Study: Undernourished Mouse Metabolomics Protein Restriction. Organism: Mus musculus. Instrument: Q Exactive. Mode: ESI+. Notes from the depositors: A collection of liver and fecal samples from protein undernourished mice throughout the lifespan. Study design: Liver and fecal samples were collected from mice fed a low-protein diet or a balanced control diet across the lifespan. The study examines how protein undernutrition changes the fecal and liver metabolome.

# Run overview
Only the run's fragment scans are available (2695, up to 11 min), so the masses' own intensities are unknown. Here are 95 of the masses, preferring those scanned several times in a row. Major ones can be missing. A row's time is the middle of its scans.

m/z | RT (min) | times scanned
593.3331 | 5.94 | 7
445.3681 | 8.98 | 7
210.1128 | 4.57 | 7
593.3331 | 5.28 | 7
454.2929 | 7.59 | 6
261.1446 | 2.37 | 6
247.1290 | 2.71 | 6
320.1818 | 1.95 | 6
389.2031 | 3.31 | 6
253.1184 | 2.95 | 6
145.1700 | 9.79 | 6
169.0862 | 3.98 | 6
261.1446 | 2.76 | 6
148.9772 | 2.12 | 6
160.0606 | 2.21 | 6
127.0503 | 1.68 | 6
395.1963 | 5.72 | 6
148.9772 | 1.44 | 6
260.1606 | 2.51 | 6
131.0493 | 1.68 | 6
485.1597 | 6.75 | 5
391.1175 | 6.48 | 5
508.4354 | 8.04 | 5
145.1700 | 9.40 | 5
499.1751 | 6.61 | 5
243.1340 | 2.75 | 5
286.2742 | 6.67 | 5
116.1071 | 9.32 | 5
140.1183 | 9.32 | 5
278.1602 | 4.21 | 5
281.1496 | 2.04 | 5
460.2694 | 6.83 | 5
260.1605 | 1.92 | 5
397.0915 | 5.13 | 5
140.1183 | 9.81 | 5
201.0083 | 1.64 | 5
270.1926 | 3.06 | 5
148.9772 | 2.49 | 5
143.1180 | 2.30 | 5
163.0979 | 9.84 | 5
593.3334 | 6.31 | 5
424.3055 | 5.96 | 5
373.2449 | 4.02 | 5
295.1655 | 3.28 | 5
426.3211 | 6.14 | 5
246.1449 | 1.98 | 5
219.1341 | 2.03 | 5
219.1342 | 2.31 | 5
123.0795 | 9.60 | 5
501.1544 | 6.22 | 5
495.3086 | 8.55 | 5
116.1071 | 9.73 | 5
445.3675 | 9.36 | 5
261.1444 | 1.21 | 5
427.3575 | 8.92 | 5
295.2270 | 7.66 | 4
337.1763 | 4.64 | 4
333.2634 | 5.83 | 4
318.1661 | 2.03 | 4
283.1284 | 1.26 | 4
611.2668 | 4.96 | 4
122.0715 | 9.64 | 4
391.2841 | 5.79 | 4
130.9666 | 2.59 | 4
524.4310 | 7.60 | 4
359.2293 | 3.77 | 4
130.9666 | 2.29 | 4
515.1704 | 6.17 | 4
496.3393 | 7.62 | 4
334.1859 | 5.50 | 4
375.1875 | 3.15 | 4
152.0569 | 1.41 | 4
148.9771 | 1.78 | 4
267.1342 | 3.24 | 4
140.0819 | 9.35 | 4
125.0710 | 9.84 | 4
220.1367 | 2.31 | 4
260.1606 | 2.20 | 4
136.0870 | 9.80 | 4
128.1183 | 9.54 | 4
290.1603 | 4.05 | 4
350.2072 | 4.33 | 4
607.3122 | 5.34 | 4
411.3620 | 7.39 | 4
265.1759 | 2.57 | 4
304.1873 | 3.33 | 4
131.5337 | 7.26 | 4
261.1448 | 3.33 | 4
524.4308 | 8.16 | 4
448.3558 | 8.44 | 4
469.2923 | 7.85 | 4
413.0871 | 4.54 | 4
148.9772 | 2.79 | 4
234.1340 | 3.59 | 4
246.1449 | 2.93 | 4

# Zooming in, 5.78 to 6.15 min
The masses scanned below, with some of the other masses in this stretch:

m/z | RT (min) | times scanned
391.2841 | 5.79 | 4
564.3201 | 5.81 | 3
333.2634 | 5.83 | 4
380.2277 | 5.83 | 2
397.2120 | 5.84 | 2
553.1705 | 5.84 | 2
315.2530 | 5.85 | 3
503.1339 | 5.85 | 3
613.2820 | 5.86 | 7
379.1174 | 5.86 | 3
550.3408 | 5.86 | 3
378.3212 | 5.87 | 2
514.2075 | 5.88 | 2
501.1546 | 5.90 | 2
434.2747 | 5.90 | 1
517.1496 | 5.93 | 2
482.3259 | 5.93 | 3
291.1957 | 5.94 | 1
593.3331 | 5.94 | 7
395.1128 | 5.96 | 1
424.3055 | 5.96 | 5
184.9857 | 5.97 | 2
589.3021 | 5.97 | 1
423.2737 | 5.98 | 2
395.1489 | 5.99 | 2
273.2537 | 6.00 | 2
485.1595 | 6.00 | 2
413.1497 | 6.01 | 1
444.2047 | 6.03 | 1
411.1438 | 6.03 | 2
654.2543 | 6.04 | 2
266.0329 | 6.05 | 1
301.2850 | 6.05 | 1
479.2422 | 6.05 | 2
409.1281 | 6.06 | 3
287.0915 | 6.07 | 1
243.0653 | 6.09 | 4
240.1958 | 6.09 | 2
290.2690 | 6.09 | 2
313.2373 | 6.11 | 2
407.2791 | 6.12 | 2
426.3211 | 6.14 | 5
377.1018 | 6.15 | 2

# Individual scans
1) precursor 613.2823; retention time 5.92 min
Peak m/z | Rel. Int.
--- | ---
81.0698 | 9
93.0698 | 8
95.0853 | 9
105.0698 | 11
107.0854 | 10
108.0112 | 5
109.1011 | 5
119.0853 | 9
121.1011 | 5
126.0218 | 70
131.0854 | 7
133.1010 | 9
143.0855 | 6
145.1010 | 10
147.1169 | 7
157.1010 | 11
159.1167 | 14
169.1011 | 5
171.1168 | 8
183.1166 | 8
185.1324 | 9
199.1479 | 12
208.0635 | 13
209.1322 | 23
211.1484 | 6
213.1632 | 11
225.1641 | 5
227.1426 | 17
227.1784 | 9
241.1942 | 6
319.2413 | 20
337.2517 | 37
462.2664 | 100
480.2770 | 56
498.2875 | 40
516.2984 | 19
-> Tentatively 3-Sulfocholyltaurine, CC(CCC(=O)NCCS(=O)(=O)O)C1CCC2C3C(O)CC4CC(OS(=O)(=O)O)CCC4(C)C3CC(O)C12C or a related isomer (C26H45NO10S2, [M+NH4]+). Class: Steroids and steroid derivatives.
Annotated peaks: m/z 516.2984 C26H46NO7S+ (H3NO3S lost) | m/z 241.1942 C18H25+ | m/z 227.1784 C17H23+ | m/z 227.1426 C16H19O+ | m/z 225.1641 C17H21+ | m/z 213.1632 C16H21+ | m/z 211.1484 C16H19+ | m/z 208.0635 C7H14NO4S+ | m/z 199.1479 C15H19+ | m/z 185.1324 C14H17+ | m/z 183.1166 C14H15+ | m/z 171.1168 C13H15+ | m/z 169.1011 C13H13+ | m/z 159.1167 C12H15+ | m/z 157.1010 C12H13+ | m/z 147.1169 C11H15+ | m/z 145.1010 C11H13+ | m/z 143.0855 C11H11+ | m/z 133.1010 C10H13+ | m/z 131.0854 C10H11+ | m/z 126.0218 C2H8NO3S+ | m/z 121.1011 C9H13+ | m/z 119.0853 C9H11+ | m/z 109.1011 C8H13+ | m/z 108.0112 C2H6NO2S+ | m/z 107.0854 C8H11+ | m/z 105.0698 C8H9+ | m/z 95.0853 C7H11+ | m/z 93.0698 C7H9+ | m/z 81.0698 C6H9+
Possible structures for C26H45NO10S2 [M+NH4]+ (probability): 3-Sulfocholyltaurine, CC(CCC(=O)NCCS(=O)(=O)O)C1CCC2C3C(O)CC4CC(OS(=O)(=O)O)CCC4(C)C3CC(O)C12C (26%) | CC(CCC(=O)NCCS(=O)(=O)O)C1CCC2C3C(OS(=O)(=O)O)CC4CC(O)CCC4(C)C3CC(O)C12C (16%) | not listed (58%)

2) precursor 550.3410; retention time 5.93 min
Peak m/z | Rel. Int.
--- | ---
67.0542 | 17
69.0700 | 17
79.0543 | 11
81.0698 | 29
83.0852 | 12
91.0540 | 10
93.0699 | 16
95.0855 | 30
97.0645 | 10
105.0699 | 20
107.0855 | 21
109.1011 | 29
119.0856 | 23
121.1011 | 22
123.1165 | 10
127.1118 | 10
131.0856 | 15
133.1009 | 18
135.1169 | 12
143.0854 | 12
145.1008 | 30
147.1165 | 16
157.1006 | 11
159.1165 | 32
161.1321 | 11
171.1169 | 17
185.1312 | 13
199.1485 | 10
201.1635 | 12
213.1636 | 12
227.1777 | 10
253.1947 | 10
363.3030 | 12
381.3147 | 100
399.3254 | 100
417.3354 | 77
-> The ion is C27H52NO8S+. Class: Steroids and steroid derivatives.
Annotated peaks: m/z 253.1947 C19H25+ | m/z 213.1636 C16H21+ | m/z 201.1635 C15H21+ | m/z 199.1485 C15H19+ | m/z 171.1169 C13H15+ | m/z 161.1321 C12H17+ | m/z 159.1165 C12H15+ | m/z 157.1006 C12H13+ | m/z 147.1165 C11H15+ | m/z 145.1008 C11H13+ | m/z 143.0854 C11H11+ | m/z 135.1169 C10H15+ | m/z 133.1009 C10H13+ | m/z 131.0856 C10H11+ | m/z 127.1118 C8H15O+ | m/z 123.1165 C9H15+ | m/z 121.1011 C9H13+ | m/z 119.0856 C9H11+ | m/z 109.1011 C8H13+ | m/z 107.0855 C8H11+ | m/z 105.0699 C8H9+ | m/z 97.0645 C6H9O+ | m/z 95.0855 C7H11+ | m/z 93.0699 C7H9+ | m/z 91.0540 C7H7+ | m/z 83.0852 C6H11+ | m/z 81.0698 C6H9+ | m/z 79.0543 C6H7+ | m/z 69.0700 C5H9+ | m/z 67.0542 C5H7+

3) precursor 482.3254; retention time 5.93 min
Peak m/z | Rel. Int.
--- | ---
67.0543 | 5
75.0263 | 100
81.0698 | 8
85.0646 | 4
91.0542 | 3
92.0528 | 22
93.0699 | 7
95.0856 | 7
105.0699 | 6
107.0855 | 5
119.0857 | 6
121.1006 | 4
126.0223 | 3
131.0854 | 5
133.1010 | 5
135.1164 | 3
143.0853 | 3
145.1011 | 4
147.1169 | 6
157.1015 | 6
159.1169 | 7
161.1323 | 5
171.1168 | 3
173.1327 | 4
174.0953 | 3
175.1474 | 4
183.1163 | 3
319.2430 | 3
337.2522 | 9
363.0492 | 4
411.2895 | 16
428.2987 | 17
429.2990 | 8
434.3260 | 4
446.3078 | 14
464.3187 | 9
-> Small ions: 161.1323 C12H17+, 159.1169 C12H15+, 157.1015 C12H13+, 147.1169 C11H15+, 133.1010 C10H13+, 119.0857 C9H11+, 105.0699 C8H9+, 95.0856 C7H11+, 93.0699 C7H9+, 81.0698 C6H9+.

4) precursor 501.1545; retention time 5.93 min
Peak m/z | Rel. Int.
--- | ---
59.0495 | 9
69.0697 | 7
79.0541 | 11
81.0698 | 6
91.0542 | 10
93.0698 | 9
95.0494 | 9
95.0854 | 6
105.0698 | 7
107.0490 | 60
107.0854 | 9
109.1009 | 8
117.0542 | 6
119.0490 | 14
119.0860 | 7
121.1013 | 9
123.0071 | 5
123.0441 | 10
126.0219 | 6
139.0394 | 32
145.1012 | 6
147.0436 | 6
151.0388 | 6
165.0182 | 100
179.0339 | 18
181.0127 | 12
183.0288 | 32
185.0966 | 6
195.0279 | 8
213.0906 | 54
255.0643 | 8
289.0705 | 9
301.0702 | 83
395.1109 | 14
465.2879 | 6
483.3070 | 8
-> Ion C29H25O8+, likely [M+H]+ of C29H24O8; structure open. A better scan would help confirm this.
Annotated peaks: m/z 395.1109 C22H19O7+ | m/z 301.0702 C16H13O6+ | m/z 289.0705 C15H13O6+ | m/z 255.0643 C15H11O4+ | m/z 213.0906 C14H13O2+ | m/z 195.0279 C9H7O5+ | m/z 185.0966 C13H13O+ | m/z 183.0288 C8H7O5+ | m/z 181.0127 C8H5O5+ | m/z 179.0339 C9H7O4+ | m/z 165.0182 C8H5O4+ | m/z 151.0388 C8H7O3+ | m/z 147.0436 C9H7O2+ | m/z 145.1012 C11H13+ | m/z 139.0394 C7H7O3+ | m/z 123.0441 C7H7O2+ | m/z 121.1013 C9H13+ | m/z 119.0860 C9H11+ | m/z 119.0490 C8H7O+ | m/z 117.0542 C5H9O3+ | m/z 109.1009 C8H13+ | m/z 107.0854 C8H11+ | m/z 107.0490 C7H7O+ | m/z 105.0698 C8H9+ | m/z 95.0854 C7H11+ | m/z 95.0494 C6H7O+ | m/z 93.0698 C7H9+ | m/z 91.0542 C7H7+ | m/z 81.0698 C6H9+ | m/z 79.0541 C6H7+ | m/z 69.0697 C5H9+ | m/z 59.0495 C3H7O+
Possible structures for C29H24O8 [M+H]+ (probability): gericudranin D, O=C1c2c(O)c(Cc3ccc(O)cc3)c(O)c(Cc3ccc(O)cc3)c2OC(c2ccc(O)cc2)C1O (11%) | not listed (89%)

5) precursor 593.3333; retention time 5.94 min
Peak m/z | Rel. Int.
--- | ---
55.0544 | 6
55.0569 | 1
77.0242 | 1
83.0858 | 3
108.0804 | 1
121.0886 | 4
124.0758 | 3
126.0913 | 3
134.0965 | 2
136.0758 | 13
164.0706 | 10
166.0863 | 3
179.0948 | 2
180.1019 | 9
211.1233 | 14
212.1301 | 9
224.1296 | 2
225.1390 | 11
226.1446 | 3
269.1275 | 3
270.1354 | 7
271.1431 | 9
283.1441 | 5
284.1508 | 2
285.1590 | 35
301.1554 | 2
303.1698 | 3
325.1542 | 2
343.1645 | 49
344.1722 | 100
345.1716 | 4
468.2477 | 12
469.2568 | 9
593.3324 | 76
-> Ion C33H45N4O6+, likely [M+H]+ of C33H44N4O6; structure open. Class: Tetrapyrroles and derivatives.
Annotated peaks: m/z 593.3324 C33H45N4O6+ precursor | m/z 468.2477 C26H34N3O5+ | m/z 344.1722 C19H24N2O4+• | m/z 343.1645 C19H23N2O4+ | m/z 285.1590 C17H21N2O2+ | m/z 283.1441 C17H19N2O2+ | m/z 271.1431 C16H19N2O2+ | m/z 225.1390 C15H17N2+ | m/z 211.1233 C14H15N2+ | m/z 180.1019 C10H14NO2+ | m/z 164.0706 C9H10NO2+ | m/z 136.0758 C8H10NO+ | m/z 55.0544 C4H7+
Possible structures for C33H44N4O6 [M+H]+ (probability): CCC1=C(C)C(CC2=NC(=Cc3[nH]c(CC4NC(=O)C(C)C4CC)c(C)c3CCC(=O)O)C(CCC(=O)O)=C2C)NC1=O (in silico) (17%) | not listed (83%)

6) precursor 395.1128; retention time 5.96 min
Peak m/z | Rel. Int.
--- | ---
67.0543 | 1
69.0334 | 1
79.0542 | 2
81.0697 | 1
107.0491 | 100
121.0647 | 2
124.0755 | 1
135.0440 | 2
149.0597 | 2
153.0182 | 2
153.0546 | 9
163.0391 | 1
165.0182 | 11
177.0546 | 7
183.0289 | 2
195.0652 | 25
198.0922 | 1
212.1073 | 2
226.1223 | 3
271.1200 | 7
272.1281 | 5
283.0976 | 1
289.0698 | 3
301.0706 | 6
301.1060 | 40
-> Ion C22H19O7+, likely [M+H]+ of C22H18O7; structure open.
Annotated peaks: m/z 301.0706 C16H13O6+ (C6H6O lost) | m/z 195.0652 C10H11O4+ | m/z 177.0546 C10H9O3+ | m/z 165.0182 C8H5O4+ | m/z 153.0546 C8H9O3+ | m/z 107.0491 C7H7O+
Possible structures for C22H18O7 [M+H]+ (probability): O=C1CC(c2ccc(O)c(O)c2)Oc2cc(O)c(Cc3ccccc3O)c(O)c21 (10%) | Gericudranin E, O=C1c2c(cc(O)c(Cc3ccc(O)cc3)c2O)OC(c2ccc(O)cc2)C1O (9%) | O=C1c2c(O)cc(O)c(Cc3ccc(O)cc3)c2OC(c2ccc(O)cc2)C1O (4%) | not listed (77%)

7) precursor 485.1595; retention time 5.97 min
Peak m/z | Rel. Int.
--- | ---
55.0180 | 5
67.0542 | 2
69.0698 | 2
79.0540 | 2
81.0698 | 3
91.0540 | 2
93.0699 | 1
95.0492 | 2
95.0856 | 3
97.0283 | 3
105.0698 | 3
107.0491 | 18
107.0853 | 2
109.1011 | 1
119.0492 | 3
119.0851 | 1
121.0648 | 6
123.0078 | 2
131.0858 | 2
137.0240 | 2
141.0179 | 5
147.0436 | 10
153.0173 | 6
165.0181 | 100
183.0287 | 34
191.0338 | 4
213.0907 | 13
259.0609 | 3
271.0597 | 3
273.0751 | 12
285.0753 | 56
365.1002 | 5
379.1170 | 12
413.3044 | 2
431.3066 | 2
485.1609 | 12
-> Ion formula probably C29H25O7+.
Annotated peaks: m/z 485.1609 C29H25O7+ precursor | m/z 379.1170 C22H19O6+ | m/z 365.1002 C21H17O6+ | m/z 285.0753 C16H13O5+ | m/z 273.0751 C15H13O5+ | m/z 213.0907 C14H13O2+ | m/z 191.0338 C10H7O4+ | m/z 183.0287 C8H7O5+ | m/z 165.0181 C8H5O4+ | m/z 153.0173 C7H5O4+ | m/z 147.0436 C9H7O2+ | m/z 141.0179 C6H5O4+ | m/z 121.0648 C8H9O+ | m/z 107.0491 C7H7O+ | m/z 55.0180 C3H3O+

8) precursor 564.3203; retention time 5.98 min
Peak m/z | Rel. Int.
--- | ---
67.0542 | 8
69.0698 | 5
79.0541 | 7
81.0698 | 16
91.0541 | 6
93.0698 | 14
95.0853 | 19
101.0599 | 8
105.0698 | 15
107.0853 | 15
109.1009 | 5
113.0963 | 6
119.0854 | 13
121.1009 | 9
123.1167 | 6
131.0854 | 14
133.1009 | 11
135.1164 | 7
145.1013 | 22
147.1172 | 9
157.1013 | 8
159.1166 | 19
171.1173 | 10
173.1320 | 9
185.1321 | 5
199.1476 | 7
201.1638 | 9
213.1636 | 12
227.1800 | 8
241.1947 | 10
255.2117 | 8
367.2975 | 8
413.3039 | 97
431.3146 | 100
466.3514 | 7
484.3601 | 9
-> Ion C27H50NO9S+, likely [M+NH4]+ of C27H46O9S; structure open.

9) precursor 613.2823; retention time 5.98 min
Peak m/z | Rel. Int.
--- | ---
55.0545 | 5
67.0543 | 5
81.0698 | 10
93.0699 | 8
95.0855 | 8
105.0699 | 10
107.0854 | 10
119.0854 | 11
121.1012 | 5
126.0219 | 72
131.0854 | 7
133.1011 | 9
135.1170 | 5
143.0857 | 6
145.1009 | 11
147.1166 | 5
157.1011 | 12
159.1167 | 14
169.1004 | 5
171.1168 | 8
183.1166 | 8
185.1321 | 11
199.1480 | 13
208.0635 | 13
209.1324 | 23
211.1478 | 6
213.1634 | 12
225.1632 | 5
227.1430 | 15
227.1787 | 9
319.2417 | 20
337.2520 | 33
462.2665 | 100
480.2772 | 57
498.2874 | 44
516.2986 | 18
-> Tentatively 3-Sulfocholyltaurine, CC(CCC(=O)NCCS(=O)(=O)O)C1CCC2C3C(O)CC4CC(OS(=O)(=O)O)CCC4(C)C3CC(O)C12C or a related isomer (C26H45NO10S2, [M+NH4]+). Class: Steroids and steroid derivatives.
Annotated peaks: m/z 516.2986 C26H46NO7S+ (H3NO3S lost) | m/z 227.1787 C17H23+ | m/z 227.1430 C16H19O+ | m/z 225.1632 C17H21+ | m/z 213.1634 C16H21+ | m/z 211.1478 C16H19+ | m/z 208.0635 C7H14NO4S+ | m/z 199.1480 C15H19+ | m/z 185.1321 C14H17+ | m/z 183.1166 C14H15+ | m/z 171.1168 C13H15+ | m/z 169.1004 C13H13+ | m/z 159.1167 C12H15+ | m/z 157.1011 C12H13+ | m/z 147.1166 C11H15+ | m/z 145.1009 C11H13+ | m/z 143.0857 C11H11+ | m/z 135.1170 C10H15+ | m/z 133.1011 C10H13+ | m/z 131.0854 C10H11+ | m/z 126.0219 C2H8NO3S+ | m/z 121.1012 C9H13+ | m/z 119.0854 C9H11+ | m/z 107.0854 C8H11+ | m/z 105.0699 C8H9+ | m/z 95.0855 C7H11+ | m/z 93.0699 C7H9+ | m/z 81.0698 C6H9+ | m/z 67.0543 C5H7+ | m/z 55.0545 C4H7+
Possible structures for C26H45NO10S2 [M+NH4]+ (probability): 3-Sulfocholyltaurine, CC(CCC(=O)NCCS(=O)(=O)O)C1CCC2C3C(O)CC4CC(OS(=O)(=O)O)CCC4(C)C3CC(O)C12C (26%) | CC(CCC(=O)NCCS(=O)(=O)O)C1CCC2C3C(OS(=O)(=O)O)CC4CC(O)CCC4(C)C3CC(O)C12C (16%) | not listed (58%)

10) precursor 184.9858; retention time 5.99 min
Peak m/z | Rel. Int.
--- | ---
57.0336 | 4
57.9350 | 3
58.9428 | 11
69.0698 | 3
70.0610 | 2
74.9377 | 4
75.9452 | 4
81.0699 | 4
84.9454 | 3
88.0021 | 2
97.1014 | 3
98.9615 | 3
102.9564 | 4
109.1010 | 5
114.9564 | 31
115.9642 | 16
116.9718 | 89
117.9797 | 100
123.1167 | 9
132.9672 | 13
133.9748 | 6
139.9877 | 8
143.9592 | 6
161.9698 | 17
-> Likely inorganic or metal-containing ion.

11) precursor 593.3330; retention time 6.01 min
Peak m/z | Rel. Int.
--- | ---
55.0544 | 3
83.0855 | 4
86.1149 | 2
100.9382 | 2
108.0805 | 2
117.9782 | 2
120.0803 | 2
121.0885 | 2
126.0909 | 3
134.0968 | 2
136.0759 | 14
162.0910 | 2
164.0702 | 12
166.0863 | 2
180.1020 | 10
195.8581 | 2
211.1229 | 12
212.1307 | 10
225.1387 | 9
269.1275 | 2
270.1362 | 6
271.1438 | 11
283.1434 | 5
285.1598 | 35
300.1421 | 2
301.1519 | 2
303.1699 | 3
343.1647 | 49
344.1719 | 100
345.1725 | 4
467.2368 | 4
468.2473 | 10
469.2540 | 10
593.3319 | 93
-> Ion C33H45N4O6+, likely [M+H]+ of C33H44N4O6; structure open. Class: Tetrapyrroles and derivatives.
Annotated peaks: m/z 593.3319 C33H45N4O6+ precursor | m/z 468.2473 C26H34N3O5+ | m/z 344.1719 C19H24N2O4+• | m/z 343.1647 C19H23N2O4+ | m/z 285.1598 C17H21N2O2+ | m/z 283.1434 C17H19N2O2+ | m/z 271.1438 C16H19N2O2+ | m/z 225.1387 C15H17N2+ | m/z 211.1229 C14H15N2+ | m/z 180.1020 C10H14NO2+ | m/z 164.0702 C9H10NO2+ | m/z 136.0759 C8H10NO+
Possible structures for C33H44N4O6 [M+H]+ (probability): CCC1=C(C)C(CC2=NC(=Cc3[nH]c(CC4NC(=O)C(C)C4CC)c(C)c3CCC(=O)O)C(CCC(=O)O)=C2C)NC1=O (in silico) (17%) | not listed (83%)

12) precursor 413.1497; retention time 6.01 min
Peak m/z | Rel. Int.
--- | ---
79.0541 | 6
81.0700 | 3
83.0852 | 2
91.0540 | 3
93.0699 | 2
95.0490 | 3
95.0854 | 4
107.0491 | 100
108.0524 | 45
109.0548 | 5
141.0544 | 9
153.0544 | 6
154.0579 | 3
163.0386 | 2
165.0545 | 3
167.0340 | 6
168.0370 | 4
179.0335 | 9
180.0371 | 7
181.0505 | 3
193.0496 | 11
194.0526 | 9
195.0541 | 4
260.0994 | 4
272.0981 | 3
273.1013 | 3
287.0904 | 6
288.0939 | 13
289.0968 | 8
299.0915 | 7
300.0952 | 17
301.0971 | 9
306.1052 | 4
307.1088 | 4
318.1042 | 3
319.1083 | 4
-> Small ions: 107.0491 C7H7O+, 79.0541 C6H7+.

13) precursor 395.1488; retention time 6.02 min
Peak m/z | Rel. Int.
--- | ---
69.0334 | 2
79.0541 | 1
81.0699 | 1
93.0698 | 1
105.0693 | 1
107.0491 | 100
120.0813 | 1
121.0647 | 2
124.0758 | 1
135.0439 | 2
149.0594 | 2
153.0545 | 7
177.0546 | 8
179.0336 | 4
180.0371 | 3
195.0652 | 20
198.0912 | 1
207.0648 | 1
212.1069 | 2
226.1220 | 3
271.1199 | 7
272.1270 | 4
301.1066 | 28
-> Tentatively COc1cc(O)c(Cc2ccccc2O)c(O)c1C(=O)CCc1ccc(O)cc1 (C23H22O6, [M+H]+). Class: Diarylheptanoids.
Annotated peaks: m/z 301.1066 C17H17O5+ (C6H6O lost) | m/z 195.0652 C10H11O4+ | m/z 177.0546 C10H9O3+ | m/z 153.0545 C8H9O3+ | m/z 107.0491 C7H7O+
Possible structures for C23H22O6 [M+H]+ (probability): COc1cc(O)c(Cc2ccccc2O)c(O)c1C(=O)CCc1ccc(O)cc1 (58%) | not listed (42%)

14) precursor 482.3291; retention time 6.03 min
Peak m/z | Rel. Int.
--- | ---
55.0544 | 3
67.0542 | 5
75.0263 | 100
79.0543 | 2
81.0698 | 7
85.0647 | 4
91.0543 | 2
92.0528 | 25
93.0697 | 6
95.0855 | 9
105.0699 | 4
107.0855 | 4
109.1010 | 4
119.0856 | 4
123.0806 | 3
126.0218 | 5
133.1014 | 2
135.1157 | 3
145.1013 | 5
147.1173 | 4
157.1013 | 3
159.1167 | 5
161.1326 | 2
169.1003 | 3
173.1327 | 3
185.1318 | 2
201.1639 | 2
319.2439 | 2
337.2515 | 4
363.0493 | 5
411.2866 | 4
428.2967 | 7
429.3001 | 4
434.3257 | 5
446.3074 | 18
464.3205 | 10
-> Tentatively CSCCNC(=O)CCC(C)C1CCC2C3C(O)C(O)C4CC(O)CCC4(C)C3CCC12C or a related isomer (C27H47NO4S, [M+H]+). Class: Steroids and steroid derivatives.
Annotated peaks: m/z 464.3205 C27H46NO3S+ (H2O lost) | m/z 446.3074 C27H44NO2S+ (2 H2O lost) | m/z 434.3257 C26H44NO4+ (CH4S lost) | m/z 428.2967 C27H42NOS+ (3 H2O lost) | m/z 159.1167 C12H15+ | m/z 145.1013 C11H13+ | m/z 126.0218 C2H8NO3S+ | m/z 105.0699 C8H9+ | m/z 95.0855 C7H11+ | m/z 93.0697 C7H9+ | m/z 92.0528 C3H10NS+ | m/z 81.0698 C6H9+ | m/z 75.0263 C3H7S+ | m/z 67.0542 C5H7+
Possible structures for C27H47NO4S [M+H]+ (probability): CSCCNC(=O)CCC(C)C1CCC2C3C(O)C(O)C4CC(O)CCC4(C)C3CCC12C (41%) | CSCCNC(=O)CCC(C)C1CCC2C3C(O)CC4CC(O)CCC4(C)C3CC(O)C12C (23%) | not listed (36%)

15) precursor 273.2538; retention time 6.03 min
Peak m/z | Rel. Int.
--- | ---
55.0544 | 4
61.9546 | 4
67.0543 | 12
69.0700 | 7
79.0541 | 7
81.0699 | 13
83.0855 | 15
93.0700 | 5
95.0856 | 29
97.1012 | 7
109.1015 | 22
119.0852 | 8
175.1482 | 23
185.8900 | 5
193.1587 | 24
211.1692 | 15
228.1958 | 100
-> Ion formula probably C15H33N2O2+. A better scan would help confirm this.
Annotated peaks: m/z 228.1958 C13H26NO2+ (C2H7N lost) | m/z 119.0852 C9H11+ | m/z 109.1015 C8H13+ | m/z 97.1012 C7H13+ | m/z 95.0856 C7H11+ | m/z 93.0700 C7H9+ | m/z 83.0855 C6H11+ | m/z 81.0699 C6H9+ | m/z 79.0541 C6H7+ | m/z 69.0700 C5H9+ | m/z 67.0543 C5H7+ | m/z 55.0544 C4H7+

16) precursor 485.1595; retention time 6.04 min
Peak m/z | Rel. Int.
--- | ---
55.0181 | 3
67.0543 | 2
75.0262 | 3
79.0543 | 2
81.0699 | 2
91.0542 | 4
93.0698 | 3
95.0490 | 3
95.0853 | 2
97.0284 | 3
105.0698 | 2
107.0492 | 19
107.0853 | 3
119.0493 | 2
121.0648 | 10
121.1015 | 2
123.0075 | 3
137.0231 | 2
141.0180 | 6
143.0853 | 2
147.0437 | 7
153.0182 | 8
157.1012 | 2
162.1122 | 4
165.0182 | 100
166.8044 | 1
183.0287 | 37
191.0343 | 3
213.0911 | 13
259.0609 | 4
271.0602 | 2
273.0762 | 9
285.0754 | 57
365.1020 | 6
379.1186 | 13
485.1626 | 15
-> Ion formula probably C29H25O7+.
Annotated peaks: m/z 485.1626 C29H25O7+ precursor | m/z 379.1186 C22H19O6+ | m/z 365.1020 C21H17O6+ | m/z 285.0754 C16H13O5+ | m/z 273.0762 C15H13O5+ | m/z 213.0911 C14H13O2+ | m/z 183.0287 C8H7O5+ | m/z 165.0182 C8H5O4+ | m/z 153.0182 C7H5O4+ | m/z 147.0437 C9H7O2+ | m/z 141.0180 C6H5O4+ | m/z 121.0648 C8H9O+ | m/z 107.0492 C7H7O+ | m/z 91.0542 C7H7+

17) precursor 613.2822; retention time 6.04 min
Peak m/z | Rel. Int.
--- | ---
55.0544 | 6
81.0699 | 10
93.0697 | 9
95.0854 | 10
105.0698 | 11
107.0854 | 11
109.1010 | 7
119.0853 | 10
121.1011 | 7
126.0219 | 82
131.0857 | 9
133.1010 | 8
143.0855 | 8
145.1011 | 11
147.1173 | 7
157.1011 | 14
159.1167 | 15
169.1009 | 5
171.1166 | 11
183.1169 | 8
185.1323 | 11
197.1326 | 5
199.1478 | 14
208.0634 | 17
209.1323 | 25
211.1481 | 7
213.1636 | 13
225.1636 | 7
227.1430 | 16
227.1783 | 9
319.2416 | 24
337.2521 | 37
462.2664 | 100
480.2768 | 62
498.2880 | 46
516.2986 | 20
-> Tentatively 3-Sulfocholyltaurine, CC(CCC(=O)NCCS(=O)(=O)O)C1CCC2C3C(O)CC4CC(OS(=O)(=O)O)CCC4(C)C3CC(O)C12C or a related isomer (C26H45NO10S2, [M+NH4]+). Class: Steroids and steroid derivatives.
Annotated peaks: m/z 516.2986 C26H46NO7S+ (H3NO3S lost) | m/z 227.1783 C17H23+ | m/z 227.1430 C16H19O+ | m/z 225.1636 C17H21+ | m/z 213.1636 C16H21+ | m/z 211.1481 C16H19+ | m/z 208.0634 C7H14NO4S+ | m/z 199.1478 C15H19+ | m/z 197.1326 C15H17+ | m/z 185.1323 C14H17+ | m/z 183.1169 C14H15+ | m/z 171.1166 C13H15+ | m/z 169.1009 C13H13+ | m/z 159.1167 C12H15+ | m/z 157.1011 C12H13+ | m/z 147.1173 C11H15+ | m/z 145.1011 C11H13+ | m/z 143.0855 C11H11+ | m/z 133.1010 C10H13+ | m/z 131.0857 C10H11+ | m/z 126.0219 C2H8NO3S+ | m/z 121.1011 C9H13+ | m/z 119.0853 C9H11+ | m/z 109.1010 C8H13+ | m/z 107.0854 C8H11+ | m/z 105.0698 C8H9+ | m/z 95.0854 C7H11+ | m/z 93.0697 C7H9+ | m/z 81.0699 C6H9+ | m/z 55.0544 C4H7+
Possible structures for C26H45NO10S2 [M+NH4]+ (probability): 3-Sulfocholyltaurine, CC(CCC(=O)NCCS(=O)(=O)O)C1CCC2C3C(O)CC4CC(OS(=O)(=O)O)CCC4(C)C3CC(O)C12C (26%) | CC(CCC(=O)NCCS(=O)(=O)O)C1CCC2C3C(OS(=O)(=O)O)CC4CC(O)CCC4(C)C3CC(O)C12C (16%) | not listed (58%)

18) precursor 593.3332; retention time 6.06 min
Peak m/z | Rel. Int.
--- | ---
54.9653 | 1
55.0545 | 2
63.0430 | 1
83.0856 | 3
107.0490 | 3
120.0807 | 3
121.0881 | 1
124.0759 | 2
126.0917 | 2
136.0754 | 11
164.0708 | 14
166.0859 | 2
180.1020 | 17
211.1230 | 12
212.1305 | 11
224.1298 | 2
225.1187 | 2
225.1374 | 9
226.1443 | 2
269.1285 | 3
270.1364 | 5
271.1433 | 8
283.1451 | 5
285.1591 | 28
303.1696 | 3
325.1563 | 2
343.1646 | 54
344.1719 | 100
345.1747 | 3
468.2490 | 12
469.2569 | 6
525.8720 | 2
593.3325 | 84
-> Ion C33H45N4O6+, likely [M+H]+ of C33H44N4O6; structure open. Class: Tetrapyrroles and derivatives.
Annotated peaks: m/z 593.3325 C33H45N4O6+ precursor | m/z 468.2490 C26H34N3O5+ | m/z 344.1719 C19H24N2O4+• | m/z 343.1646 C19H23N2O4+ | m/z 285.1591 C17H21N2O2+ | m/z 283.1451 C17H19N2O2+ | m/z 271.1433 C16H19N2O2+ | m/z 225.1374 C15H17N2+ | m/z 212.1305 C14H16N2+• | m/z 211.1230 C14H15N2+ | m/z 180.1020 C10H14NO2+ | m/z 164.0708 C9H10NO2+ | m/z 136.0754 C8H10NO+
Possible structures for C33H44N4O6 [M+H]+ (probability): CCC1=C(C)C(CC2=NC(=Cc3[nH]c(CC4NC(=O)C(C)C4CC)c(C)c3CCC(=O)O)C(CCC(=O)O)=C2C)NC1=O (in silico) (17%) | not listed (83%)

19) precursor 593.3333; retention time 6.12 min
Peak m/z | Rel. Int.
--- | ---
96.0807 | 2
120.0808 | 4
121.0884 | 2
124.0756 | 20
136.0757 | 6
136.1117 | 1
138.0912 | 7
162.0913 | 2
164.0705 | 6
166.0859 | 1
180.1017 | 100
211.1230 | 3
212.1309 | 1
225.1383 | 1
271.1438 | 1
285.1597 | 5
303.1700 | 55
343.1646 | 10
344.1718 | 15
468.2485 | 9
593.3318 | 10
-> Likely Urobilinogen, CCC1=C(C)C(Cc2[nH]c(Cc3[nH]c(CC4NC(=O)C(C)=C4CC)c(C)c3CCC(=O)O)c(CCC(=O)O)c2C)NC1=O (C33H44N4O6, [M+H]+). Class: Tetrapyrroles and derivatives.
Annotated peaks: m/z 593.3318 C33H45N4O6+ precursor | m/z 468.2485 C26H34N3O5+ | m/z 344.1718 C19H24N2O4+• | m/z 343.1646 C19H23N2O4+ | m/z 303.1700 C17H23N2O3+ | m/z 285.1597 C17H21N2O2+ | m/z 180.1017 C10H14NO2+ | m/z 164.0705 C9H10NO2+ | m/z 138.0912 C8H12NO+ | m/z 136.0757 C8H10NO+ | m/z 124.0756 C7H10NO+ | m/z 120.0808 C8H10N+
Possible structures for C33H44N4O6 [M+H]+ (probability): Urobilinogen, CCC1=C(C)C(Cc2[nH]c(Cc3[nH]c(CC4NC(=O)C(C)=C4CC)c(C)c3CCC(=O)O)c(CCC(=O)O)c2C)NC1=O (71%) | CCC1=C(C)C(Cc2[nH]c(Cc3[nH]c(CC4NC(=O)C(CC)=C4C)c(C)c3CCC(=O)O)c(CCC(=O)O)c2C)NC1=O (6%) | not listed (23%)

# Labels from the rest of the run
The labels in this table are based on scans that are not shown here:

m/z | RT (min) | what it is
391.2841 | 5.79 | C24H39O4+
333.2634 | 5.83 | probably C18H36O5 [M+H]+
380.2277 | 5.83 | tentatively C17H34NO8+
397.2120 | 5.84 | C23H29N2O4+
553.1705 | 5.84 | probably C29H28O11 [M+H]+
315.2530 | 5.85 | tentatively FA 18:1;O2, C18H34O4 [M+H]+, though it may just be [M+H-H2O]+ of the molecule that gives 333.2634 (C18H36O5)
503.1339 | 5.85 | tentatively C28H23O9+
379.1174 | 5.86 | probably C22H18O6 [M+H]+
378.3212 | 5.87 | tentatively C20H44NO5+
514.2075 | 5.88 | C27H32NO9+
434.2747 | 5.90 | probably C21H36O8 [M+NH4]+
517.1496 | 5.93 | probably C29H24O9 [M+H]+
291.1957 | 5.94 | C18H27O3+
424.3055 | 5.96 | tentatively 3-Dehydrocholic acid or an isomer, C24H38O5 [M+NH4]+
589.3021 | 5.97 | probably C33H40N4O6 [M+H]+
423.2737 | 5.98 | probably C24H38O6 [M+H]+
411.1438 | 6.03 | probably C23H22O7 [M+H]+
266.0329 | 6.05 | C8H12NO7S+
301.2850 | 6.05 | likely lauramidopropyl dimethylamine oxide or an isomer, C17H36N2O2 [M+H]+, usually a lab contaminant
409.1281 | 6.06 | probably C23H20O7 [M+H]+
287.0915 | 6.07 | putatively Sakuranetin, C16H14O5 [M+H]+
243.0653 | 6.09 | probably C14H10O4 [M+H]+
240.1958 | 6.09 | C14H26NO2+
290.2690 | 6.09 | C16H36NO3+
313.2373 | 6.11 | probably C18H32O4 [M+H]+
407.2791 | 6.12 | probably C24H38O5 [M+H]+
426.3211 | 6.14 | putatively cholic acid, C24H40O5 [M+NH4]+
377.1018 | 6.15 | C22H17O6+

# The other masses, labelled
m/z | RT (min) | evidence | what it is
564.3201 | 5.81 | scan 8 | probably C27H46O9S [M+NH4]+
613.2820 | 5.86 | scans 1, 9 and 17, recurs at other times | tentatively 3-Sulfocholyltaurine or an isomer, C26H45NO10S2 [M+NH4]+ (perhaps background, or a peak's tail)
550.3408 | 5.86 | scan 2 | C27H52NO8S+
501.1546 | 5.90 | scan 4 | probably C29H24O8 [M+H]+
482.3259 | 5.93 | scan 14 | tentatively CSCCNC(=O)CCC(C)C1CCC2C3C(O)C(O)C4CC(O)CCC4(C)C3CCC12C or an isomer, C27H47NO4S [M+H]+
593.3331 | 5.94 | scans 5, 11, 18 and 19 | likely Urobilinogen, C33H44N4O6 [M+H]+
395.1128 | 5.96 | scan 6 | probably C22H18O7 [M+H]+
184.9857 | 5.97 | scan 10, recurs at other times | probably an inorganic or metal-containing ion (perhaps background, or a peak's tail)
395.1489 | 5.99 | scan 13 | tentatively COc1cc(O)c(Cc2ccccc2O)c(O)c1C(=O)CCc1ccc(O)cc1, C23H22O6 [M+H]+
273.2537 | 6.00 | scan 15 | tentatively C15H33N2O2+
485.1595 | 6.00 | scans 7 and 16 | tentatively C29H25O7+
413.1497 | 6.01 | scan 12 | unassigned
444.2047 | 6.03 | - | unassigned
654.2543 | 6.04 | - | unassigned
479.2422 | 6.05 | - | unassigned